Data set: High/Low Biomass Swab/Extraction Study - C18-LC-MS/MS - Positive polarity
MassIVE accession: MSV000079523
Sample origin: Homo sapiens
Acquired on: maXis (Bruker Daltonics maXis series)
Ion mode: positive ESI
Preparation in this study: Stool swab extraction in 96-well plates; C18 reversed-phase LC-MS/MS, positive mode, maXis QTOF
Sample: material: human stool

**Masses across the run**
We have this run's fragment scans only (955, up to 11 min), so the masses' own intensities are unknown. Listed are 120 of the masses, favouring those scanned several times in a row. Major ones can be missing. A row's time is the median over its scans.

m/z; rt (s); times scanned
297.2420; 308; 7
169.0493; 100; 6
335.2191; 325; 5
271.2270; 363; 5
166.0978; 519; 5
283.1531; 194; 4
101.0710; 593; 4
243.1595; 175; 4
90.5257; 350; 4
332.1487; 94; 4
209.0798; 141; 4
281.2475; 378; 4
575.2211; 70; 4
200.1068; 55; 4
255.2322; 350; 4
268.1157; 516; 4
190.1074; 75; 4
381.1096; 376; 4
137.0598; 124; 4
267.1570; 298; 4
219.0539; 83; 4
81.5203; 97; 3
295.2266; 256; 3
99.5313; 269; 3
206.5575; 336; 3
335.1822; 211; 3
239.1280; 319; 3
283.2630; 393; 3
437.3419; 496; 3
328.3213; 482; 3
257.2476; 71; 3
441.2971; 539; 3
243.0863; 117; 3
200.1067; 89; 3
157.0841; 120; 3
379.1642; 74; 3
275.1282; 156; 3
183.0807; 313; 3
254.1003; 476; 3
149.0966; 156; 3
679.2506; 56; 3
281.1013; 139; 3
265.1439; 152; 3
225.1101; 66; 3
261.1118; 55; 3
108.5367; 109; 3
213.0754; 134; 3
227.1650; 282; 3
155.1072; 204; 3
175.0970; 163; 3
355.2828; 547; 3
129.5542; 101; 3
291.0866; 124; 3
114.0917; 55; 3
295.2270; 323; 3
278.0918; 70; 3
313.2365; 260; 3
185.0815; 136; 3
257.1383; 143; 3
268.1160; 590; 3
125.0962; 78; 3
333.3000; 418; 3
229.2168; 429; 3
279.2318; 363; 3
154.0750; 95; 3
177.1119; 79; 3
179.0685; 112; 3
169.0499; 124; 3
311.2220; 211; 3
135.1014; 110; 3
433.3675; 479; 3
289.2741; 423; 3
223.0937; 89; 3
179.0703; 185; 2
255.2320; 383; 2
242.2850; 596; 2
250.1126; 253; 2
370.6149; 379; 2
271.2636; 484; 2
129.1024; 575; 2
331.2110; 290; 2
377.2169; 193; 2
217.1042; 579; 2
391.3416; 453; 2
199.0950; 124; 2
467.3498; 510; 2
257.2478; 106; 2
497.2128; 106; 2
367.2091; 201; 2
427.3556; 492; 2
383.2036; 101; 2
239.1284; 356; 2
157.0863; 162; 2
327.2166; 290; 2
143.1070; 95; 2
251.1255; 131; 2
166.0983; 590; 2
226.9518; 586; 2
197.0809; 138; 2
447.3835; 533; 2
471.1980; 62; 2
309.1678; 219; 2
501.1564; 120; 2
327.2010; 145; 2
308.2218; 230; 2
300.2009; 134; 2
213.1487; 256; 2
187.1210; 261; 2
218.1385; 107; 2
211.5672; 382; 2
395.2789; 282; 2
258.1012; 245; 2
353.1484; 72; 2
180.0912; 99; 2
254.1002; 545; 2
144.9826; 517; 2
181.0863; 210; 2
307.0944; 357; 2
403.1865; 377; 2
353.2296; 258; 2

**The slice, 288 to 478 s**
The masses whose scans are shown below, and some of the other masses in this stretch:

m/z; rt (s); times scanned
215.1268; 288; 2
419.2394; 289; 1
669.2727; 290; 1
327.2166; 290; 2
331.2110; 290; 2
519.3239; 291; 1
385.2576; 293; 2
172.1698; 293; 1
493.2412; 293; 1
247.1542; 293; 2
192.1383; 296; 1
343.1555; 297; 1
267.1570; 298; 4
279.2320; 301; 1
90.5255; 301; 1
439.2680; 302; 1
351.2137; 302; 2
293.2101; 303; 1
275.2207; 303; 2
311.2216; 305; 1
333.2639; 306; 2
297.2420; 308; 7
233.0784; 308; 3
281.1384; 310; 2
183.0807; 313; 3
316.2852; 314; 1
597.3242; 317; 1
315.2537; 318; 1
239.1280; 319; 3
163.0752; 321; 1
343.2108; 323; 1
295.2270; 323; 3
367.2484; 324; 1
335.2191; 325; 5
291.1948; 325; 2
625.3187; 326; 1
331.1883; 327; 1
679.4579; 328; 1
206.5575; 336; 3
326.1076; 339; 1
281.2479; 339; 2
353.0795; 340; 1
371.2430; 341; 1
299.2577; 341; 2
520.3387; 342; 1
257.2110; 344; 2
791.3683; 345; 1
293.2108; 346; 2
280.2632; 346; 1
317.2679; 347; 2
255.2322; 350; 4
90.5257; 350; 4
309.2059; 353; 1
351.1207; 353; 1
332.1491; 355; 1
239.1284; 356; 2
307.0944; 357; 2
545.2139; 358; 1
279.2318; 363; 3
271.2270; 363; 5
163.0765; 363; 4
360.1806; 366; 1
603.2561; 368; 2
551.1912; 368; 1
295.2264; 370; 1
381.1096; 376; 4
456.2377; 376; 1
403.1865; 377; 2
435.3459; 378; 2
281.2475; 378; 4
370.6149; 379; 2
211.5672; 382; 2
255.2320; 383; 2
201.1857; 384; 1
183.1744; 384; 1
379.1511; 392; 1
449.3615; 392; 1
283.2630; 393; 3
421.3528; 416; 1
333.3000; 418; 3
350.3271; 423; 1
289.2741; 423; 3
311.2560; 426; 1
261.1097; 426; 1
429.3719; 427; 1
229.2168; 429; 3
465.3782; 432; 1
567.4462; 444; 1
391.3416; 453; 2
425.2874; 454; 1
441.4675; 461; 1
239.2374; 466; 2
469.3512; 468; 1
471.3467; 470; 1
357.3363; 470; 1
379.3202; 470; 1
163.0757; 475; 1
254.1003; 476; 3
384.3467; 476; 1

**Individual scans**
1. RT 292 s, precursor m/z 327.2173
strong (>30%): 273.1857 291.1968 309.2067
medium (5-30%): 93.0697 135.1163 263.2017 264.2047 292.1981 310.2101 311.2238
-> Fragments: 309.2067 C18H29O4+, 291.1968 C18H27O3+, 273.1857 C18H25O2+, 263.2017 C17H27O2+, 135.1163 C10H15+, 93.0697 C7H9+. Ion formula C18H31O5+; adduct and structure open. Estimated probability 0.99.

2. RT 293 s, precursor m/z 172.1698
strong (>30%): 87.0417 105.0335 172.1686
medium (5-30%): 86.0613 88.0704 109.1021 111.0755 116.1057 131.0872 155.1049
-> Likely formula C10H21NO ([M+H]+, ion C10H22NO+). Some main peaks are unassigned, so the spectrum may be mixed.

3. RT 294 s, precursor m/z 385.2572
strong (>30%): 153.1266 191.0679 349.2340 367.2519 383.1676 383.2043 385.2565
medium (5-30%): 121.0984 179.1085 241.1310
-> Precursor loses 2 H2O to 349.2340. Ion formula probably C21H37O6+. This scan alone may not settle the call. Some main peaks are unassigned, so the spectrum may be mixed.

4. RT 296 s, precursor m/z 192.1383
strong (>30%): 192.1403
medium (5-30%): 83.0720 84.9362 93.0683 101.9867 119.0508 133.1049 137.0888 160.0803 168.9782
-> Likely formula C12H17NO ([M+H]+, ion C12H18NO+).

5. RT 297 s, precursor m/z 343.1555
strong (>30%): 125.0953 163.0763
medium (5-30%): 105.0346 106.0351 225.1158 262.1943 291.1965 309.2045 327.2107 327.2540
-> Assigned product ions: 163.0763 C10H11O2+, 125.0953 C8H13O+, 105.0346 C7H5O+. Ion formula probably C20H23O5+. Some main peaks are unassigned, so the spectrum may be mixed.

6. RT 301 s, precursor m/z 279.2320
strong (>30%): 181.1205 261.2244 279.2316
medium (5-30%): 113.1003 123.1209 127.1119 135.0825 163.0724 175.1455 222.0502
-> Ion formula probably C18H31O2+. Some main peaks are unassigned, so the spectrum may be mixed.

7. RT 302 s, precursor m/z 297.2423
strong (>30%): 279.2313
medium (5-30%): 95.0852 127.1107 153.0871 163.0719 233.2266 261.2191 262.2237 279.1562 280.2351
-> Fragment formulas: 279.2313 C18H31O2+, 261.2191 C18H29O+, 233.2266 C17H29+, 127.1107 C8H15O+. Ion formula C18H33O3+; adduct and structure open. Estimated probability 0.99.

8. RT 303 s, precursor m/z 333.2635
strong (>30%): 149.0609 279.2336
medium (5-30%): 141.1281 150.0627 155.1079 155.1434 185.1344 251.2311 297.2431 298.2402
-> Precursor loses 2 H2O to 297.2431, 3 H2O to 279.2336. Ion formula probably C18H37O5+. This scan alone may not settle the call. Some main peaks are unassigned, so the spectrum may be mixed.

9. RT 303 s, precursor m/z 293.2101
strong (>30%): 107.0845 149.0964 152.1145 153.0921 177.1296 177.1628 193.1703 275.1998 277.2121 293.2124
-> Precursor loses H2O to 275.1998. Ion formula C18H29O3+; adduct and structure open. This scan alone may not settle the call. Some main peaks are unassigned, so the spectrum may be mixed.

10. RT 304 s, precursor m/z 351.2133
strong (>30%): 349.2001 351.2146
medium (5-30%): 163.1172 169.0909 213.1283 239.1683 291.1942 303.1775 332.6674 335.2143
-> Ion formula probably C18H32NaO5+. This ion alone may not settle the call. Some main peaks are unassigned, so the spectrum may be mixed.

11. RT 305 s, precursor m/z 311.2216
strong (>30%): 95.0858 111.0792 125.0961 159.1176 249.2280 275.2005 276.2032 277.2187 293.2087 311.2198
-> Precursor loses H2O to 293.2087, 2 H2O to 275.2005. Fragment formulas: 293.2087 C18H29O3+, 275.2005 C18H27O2+, 125.0961 C8H13O+. Ion formula probably C18H31O4+. Some main peaks are unassigned, so the spectrum may be mixed.

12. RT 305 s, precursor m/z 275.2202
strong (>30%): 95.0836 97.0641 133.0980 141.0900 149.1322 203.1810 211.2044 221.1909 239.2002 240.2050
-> Precursor loses 2 H2O to 239.2002, CH2O2 + H2O to 211.2044. Ion formula probably C15H31O4+. This scan alone may not settle the call. Some main peaks are unassigned, so the spectrum may be mixed.

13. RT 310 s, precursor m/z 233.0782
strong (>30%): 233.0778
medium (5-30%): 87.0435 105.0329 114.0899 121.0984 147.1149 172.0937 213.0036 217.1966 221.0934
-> Ion formula probably C11H14NaO4+. This ion alone may not settle the call.

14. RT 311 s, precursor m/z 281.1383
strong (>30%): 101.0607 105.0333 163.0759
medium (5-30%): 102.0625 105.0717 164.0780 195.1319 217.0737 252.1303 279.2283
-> Fragments: 163.0759 C10H11O2+, 105.0333 C7H5O+, 101.0607 C5H9O2+. Likely formula C15H20O5 ([M+H]+, ion C15H21O5+). Estimated probability 0.84.
Candidates for C15H20O5 [M+H]+, with the chance of each:
- CC(=O)OC(C)COCC(C)OC(=O)c1ccccc1 (in silico), p=0.11
- not listed, p=0.89

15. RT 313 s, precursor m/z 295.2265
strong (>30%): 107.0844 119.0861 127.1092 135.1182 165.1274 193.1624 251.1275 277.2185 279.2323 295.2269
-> Fragment formulas: 277.2185 C18H29O2+, 135.1182 C10H15+, 107.0844 C8H11+. Ion formula C18H31O3+; adduct and structure open. Some main peaks are unassigned, so the spectrum may be mixed.

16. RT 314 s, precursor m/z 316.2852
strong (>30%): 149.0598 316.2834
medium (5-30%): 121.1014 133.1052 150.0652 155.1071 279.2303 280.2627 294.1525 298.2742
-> Precursor loses H2O to 298.2742, 2 H2O to 280.2627. Peaks explained: 298.2742 C18H36NO2+, 280.2627 C18H34NO+, 155.1071 C9H15O2+, 121.1014 C9H13+. Ion formula probably C18H38NO3+.

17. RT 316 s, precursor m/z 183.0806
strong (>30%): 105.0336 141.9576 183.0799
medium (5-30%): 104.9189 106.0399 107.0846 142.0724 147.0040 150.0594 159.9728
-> Precursor loses C6H6 to 105.0336. Ion formula probably C13H11O+. Some main peaks are unassigned, so the spectrum may be mixed.

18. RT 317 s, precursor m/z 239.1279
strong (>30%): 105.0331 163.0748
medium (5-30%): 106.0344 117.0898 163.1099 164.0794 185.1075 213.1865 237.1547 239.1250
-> Assigned product ions: 163.0748 C10H11O2+, 105.0331 C7H5O+. Likely formula C13H18O4 ([M+H]+, ion C13H19O4+). Estimated probability 0.84. Class: Benzene and substituted derivatives.
Candidates for C13H18O4 [M+H]+, with the chance of each:
- 1-(2-hydroxypropoxy)propan-2-yl benzoate, CC(O)COCC(C)OC(=O)c1ccccc1, p=0.37
- 1-(1-hydroxypropan-2-yloxy)propan-2-yl benzoate, CC(CO)OCC(C)OC(=O)c1ccccc1, p=0.10
- not listed, p=0.53

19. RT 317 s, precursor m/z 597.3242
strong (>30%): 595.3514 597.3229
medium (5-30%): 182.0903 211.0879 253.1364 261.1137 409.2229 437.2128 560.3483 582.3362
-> Ion formula probably C29H50NaO11+. This ion alone may not settle the call.

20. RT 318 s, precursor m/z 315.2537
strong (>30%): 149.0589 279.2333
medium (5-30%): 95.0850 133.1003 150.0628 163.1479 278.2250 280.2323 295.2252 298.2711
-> Precursor loses 2 H2O to 279.2333. Fragments: 279.2333 C18H31O2+, 163.1479 C12H19+, 133.1003 C10H13+, 95.0850 C7H11+. Likely formula C18H34O4 ([M+H]+, ion C18H35O4+).

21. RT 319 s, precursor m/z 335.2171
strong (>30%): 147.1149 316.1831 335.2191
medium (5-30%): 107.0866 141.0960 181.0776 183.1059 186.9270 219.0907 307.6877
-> Ion formula probably C18H32NaO4+. This ion alone may not settle the call. Some main peaks are unassigned, so the spectrum may be mixed.

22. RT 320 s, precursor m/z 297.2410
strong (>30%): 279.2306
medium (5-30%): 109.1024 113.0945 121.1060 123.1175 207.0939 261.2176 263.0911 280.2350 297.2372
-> Precursor loses H2O to 279.2306. Ion formula probably C18H33O3+. This scan alone may not settle the call.

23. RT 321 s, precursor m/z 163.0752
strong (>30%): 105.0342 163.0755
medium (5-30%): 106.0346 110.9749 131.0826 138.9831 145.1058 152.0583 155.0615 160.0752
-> Ion formula probably C10H11O2+. Possibly formed in the source.

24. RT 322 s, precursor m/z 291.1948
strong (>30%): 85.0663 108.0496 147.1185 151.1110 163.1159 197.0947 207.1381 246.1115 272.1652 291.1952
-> Ion formula probably C18H27O3+. This scan alone may not settle the call. Some main peaks are unassigned, so the spectrum may be mixed.

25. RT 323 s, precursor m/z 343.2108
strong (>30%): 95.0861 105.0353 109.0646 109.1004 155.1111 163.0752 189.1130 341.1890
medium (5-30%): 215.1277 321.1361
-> Small ions: 95.0861 C7H11+.

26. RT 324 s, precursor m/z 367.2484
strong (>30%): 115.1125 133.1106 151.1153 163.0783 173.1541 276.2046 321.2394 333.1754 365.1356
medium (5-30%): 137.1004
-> Peaks explained: 173.1541 C10H21O2+, 115.1125 C7H15O+. Ion formula probably C21H35O5+. Some main peaks are unassigned, so the spectrum may be mixed.

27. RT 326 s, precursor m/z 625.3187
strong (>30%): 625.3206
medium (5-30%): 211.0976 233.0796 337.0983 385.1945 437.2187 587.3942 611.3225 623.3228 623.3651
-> Ion formula probably C30H50NaO12+. This ion alone may not settle the call.

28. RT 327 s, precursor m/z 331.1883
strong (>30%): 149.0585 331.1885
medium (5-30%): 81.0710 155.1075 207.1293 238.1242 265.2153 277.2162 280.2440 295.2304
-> Ion formula probably C18H28NaO4+. This ion alone may not settle the call. Some main peaks are unassigned, so the spectrum may be mixed.

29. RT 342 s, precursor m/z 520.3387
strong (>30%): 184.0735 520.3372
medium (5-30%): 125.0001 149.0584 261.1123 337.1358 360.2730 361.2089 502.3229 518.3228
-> Assigned product ions: 184.0735 C5H15NO4P+, 149.0584 C9H9O2+, 125.0001 C2H6O4P+. Ion formula probably C26H51NO7P+. Estimated probability 0.78. Class: Glycerophospholipids.

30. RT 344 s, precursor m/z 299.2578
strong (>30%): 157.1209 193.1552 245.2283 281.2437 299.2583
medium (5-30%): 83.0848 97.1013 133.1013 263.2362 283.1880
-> Fragments: 245.2283 C18H29+, 157.1209 C9H17O2+, 133.1013 C10H13+, 97.1013 C7H13+. Ion formula C18H35O3+; adduct and structure open. Estimated probability 0.95.

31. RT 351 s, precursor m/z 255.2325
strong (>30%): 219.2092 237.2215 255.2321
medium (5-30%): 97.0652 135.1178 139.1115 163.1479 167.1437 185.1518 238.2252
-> Assigned ions: 237.2215 C16H29O+, 219.2092 C16H27+, 139.1115 C9H15O+. Ion formula C16H31O2+; adduct and structure open. Estimated probability 1.00.

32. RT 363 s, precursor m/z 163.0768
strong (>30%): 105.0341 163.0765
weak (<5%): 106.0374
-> Ion formula C10H11O2+; adduct and structure open. Possibly formed in the source. Estimated probability 1.00.

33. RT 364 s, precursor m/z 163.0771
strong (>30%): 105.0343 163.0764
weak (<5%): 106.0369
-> Ion formula C10H11O2+; adduct and structure open. Possibly formed in the source. Estimated probability 1.00.

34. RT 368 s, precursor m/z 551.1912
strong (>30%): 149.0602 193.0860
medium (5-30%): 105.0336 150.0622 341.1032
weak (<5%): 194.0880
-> Assigned product ions: 341.1032 C19H17O6+, 193.0860 C11H13O3+, 149.0602 C9H9O2+, 105.0336 C7H5O+. Likely formula C30H30O10 ([M+H]+, ion C30H31O10+). Estimated probability 0.96. Class: Benzene and substituted derivatives.
Candidates for C30H30O10 [M+H]+, with the chance of each:
- O=C(OCCOCCOC(=O)c1ccccc1C(=O)OCCOCCOC(=O)c1ccccc1)c1ccccc1 (in silico), p=0.22
- not listed, p=0.78

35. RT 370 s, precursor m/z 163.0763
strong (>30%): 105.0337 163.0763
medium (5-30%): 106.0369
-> Ion formula C10H11O2+; adduct and structure open. Estimated probability 1.00.
Candidates, with the chance of each:
- Allyl benzoate, C=CCOC(=O)c1ccccc1 as [M+H]+, p=0.30
- Benzoylacetone, CC(=O)CC(=O)c1ccccc1 as [M+H]+, p=0.11
- 3-hydroxypropyl benzoate, O=C(OCCCO)c1ccccc1 as [M+H-H2O]+, p=0.06
- not listed, p=0.53

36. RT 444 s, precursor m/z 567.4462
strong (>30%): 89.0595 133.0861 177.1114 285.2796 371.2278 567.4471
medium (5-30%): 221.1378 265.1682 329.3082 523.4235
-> Fragment formulas: 371.2278 C16H35O9+, 329.3082 C20H41O3+, 285.2796 C18H37O2+, 177.1114 C8H17O4+, 133.0861 C6H13O3+, 89.0595 C4H9O2+. Likely formula C30H62O9 ([M+H]+, ion C30H63O9+). Estimated probability 0.95. Class: Organooxygen compounds.
Candidates for C30H62O9 [M+H]+, with the chance of each:
- CCCCCCCCCCCCCCOCCOCCOCCOCCOCCOCCOCCOCCO, p=0.49
- not listed, p=0.51

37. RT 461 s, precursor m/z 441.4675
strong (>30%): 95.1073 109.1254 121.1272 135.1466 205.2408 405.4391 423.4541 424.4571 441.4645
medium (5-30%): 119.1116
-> Precursor loses H2O to 423.4541.

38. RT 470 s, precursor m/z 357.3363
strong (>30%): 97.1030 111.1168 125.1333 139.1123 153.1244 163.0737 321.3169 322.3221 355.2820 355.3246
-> Precursor loses 2 H2O to 321.3169. Fragments: 321.3169 C22H41O+, 139.1123 C9H15O+, 125.1333 C9H17+, 111.1168 C8H15+. Ion formula probably C22H45O3+. Some main peaks are unassigned, so the spectrum may be mixed.

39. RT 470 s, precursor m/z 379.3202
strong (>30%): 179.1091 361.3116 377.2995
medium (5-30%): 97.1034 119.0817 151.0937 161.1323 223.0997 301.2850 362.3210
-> Precursor loses H2O to 361.3116. Assigned ions: 361.3116 C24H41O2+, 161.1323 C12H17+. Ion formula probably C24H43O3+. Some main peaks are unassigned, so the spectrum may be mixed.

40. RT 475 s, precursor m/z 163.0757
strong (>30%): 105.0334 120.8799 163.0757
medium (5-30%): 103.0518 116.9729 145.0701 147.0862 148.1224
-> [M+H]+ of C10H10O2; best candidate, uncertain: Benzoylacetone, CC(=O)CC(=O)c1ccccc1.

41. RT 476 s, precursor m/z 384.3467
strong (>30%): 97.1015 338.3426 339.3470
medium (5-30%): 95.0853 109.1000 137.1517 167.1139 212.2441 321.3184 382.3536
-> Peaks explained: 338.3426 C22H44NO+, 321.3184 C22H41O+, 109.1000 C8H13+, 97.1015 C7H13+, 95.0853 C7H11+. Ion formula C23H46NO3+; adduct and structure open. Estimated probability 0.90.

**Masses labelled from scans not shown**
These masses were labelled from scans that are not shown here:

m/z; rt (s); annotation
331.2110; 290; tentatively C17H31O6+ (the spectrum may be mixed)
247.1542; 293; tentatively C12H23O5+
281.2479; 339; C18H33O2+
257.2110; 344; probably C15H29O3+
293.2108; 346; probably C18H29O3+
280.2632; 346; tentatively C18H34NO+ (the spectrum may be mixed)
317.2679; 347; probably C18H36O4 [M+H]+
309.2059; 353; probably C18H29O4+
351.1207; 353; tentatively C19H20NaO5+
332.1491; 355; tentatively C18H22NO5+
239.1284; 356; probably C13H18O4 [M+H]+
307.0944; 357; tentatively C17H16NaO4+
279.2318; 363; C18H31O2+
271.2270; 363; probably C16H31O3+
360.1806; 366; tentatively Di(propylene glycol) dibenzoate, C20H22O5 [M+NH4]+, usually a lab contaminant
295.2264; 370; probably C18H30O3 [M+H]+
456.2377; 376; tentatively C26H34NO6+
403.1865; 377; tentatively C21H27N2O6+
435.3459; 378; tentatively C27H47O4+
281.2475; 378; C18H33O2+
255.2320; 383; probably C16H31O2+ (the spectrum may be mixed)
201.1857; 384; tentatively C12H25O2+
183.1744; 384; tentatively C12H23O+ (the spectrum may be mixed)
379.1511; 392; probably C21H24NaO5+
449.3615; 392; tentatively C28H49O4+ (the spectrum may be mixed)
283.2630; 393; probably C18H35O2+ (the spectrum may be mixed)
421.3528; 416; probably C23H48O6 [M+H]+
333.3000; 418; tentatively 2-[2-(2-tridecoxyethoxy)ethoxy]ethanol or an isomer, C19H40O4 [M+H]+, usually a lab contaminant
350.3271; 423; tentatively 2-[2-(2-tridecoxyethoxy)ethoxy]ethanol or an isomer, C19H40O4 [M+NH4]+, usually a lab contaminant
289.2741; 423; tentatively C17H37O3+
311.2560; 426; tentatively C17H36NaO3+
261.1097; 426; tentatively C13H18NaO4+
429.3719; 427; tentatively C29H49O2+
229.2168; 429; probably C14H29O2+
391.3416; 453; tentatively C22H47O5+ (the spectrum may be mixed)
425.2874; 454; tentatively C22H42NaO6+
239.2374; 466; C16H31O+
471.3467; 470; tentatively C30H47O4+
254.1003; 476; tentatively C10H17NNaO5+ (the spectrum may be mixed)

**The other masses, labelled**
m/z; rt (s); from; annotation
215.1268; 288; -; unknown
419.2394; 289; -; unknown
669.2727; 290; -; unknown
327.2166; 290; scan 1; C18H31O5+
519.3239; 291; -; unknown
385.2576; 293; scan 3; tentatively C21H37O6+ (the spectrum may be mixed)
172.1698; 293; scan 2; probably C10H21NO [M+H]+ (the spectrum may be mixed)
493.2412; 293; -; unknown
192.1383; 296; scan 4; probably C12H17NO [M+H]+
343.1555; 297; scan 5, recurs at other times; tentatively C20H23O5+ (the spectrum may be mixed) (perhaps background, or a peak's tail)
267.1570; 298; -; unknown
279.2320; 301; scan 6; tentatively C18H31O2+ (the spectrum may be mixed)
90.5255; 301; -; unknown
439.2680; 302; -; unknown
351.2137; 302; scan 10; tentatively C18H32NaO5+ (the spectrum may be mixed)
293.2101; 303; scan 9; probably C18H29O3+ (the spectrum may be mixed)
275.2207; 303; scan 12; tentatively C15H31O4+ (the spectrum may be mixed)
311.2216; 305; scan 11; tentatively C18H31O4+ (the spectrum may be mixed)
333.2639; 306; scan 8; tentatively C18H37O5+ (the spectrum may be mixed)
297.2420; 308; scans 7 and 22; C18H33O3+
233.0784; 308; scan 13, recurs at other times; tentatively C11H14NaO4+ (perhaps background, or a peak's tail)
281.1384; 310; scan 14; probably C15H20O5 [M+H]+
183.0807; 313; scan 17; tentatively C13H11O+ (the spectrum may be mixed)
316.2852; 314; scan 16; tentatively C18H38NO3+
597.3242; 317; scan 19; tentatively C29H50NaO11+
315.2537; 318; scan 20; probably C18H34O4 [M+H]+
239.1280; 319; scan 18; probably C13H18O4 [M+H]+
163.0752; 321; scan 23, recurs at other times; tentatively C10H11O2+ (perhaps background, or a peak's tail)
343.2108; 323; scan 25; unknown
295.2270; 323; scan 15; probably C18H31O3+ (the spectrum may be mixed)
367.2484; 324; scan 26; tentatively C21H35O5+ (the spectrum may be mixed)
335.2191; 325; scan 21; tentatively C18H32NaO4+ (the spectrum may be mixed)
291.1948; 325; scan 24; tentatively C18H27O3+ (the spectrum may be mixed)
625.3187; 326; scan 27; tentatively C30H50NaO12+
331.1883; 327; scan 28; tentatively C18H28NaO4+ (the spectrum may be mixed)
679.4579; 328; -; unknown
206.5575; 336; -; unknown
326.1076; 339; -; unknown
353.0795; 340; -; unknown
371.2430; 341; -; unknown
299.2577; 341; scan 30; C18H35O3+
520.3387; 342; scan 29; tentatively C26H51NO7P+
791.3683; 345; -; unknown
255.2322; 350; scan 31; C16H31O2+
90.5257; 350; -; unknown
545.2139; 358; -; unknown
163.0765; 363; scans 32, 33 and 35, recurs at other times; C10H11O2+ (perhaps background, or a peak's tail)
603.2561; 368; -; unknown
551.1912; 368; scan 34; probably C30H30O10 [M+H]+
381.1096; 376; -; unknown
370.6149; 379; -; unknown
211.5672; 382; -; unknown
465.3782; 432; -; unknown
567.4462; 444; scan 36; probably C30H62O9 [M+H]+
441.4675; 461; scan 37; unknown
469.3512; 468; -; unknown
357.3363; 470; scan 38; tentatively C22H45O3+ (the spectrum may be mixed)
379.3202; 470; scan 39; tentatively C24H43O3+ (the spectrum may be mixed)
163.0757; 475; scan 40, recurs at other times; tentatively Benzoylacetone, C10H10O2 [M+H]+ (perhaps background, or a peak's tail)
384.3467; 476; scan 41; C23H46NO3+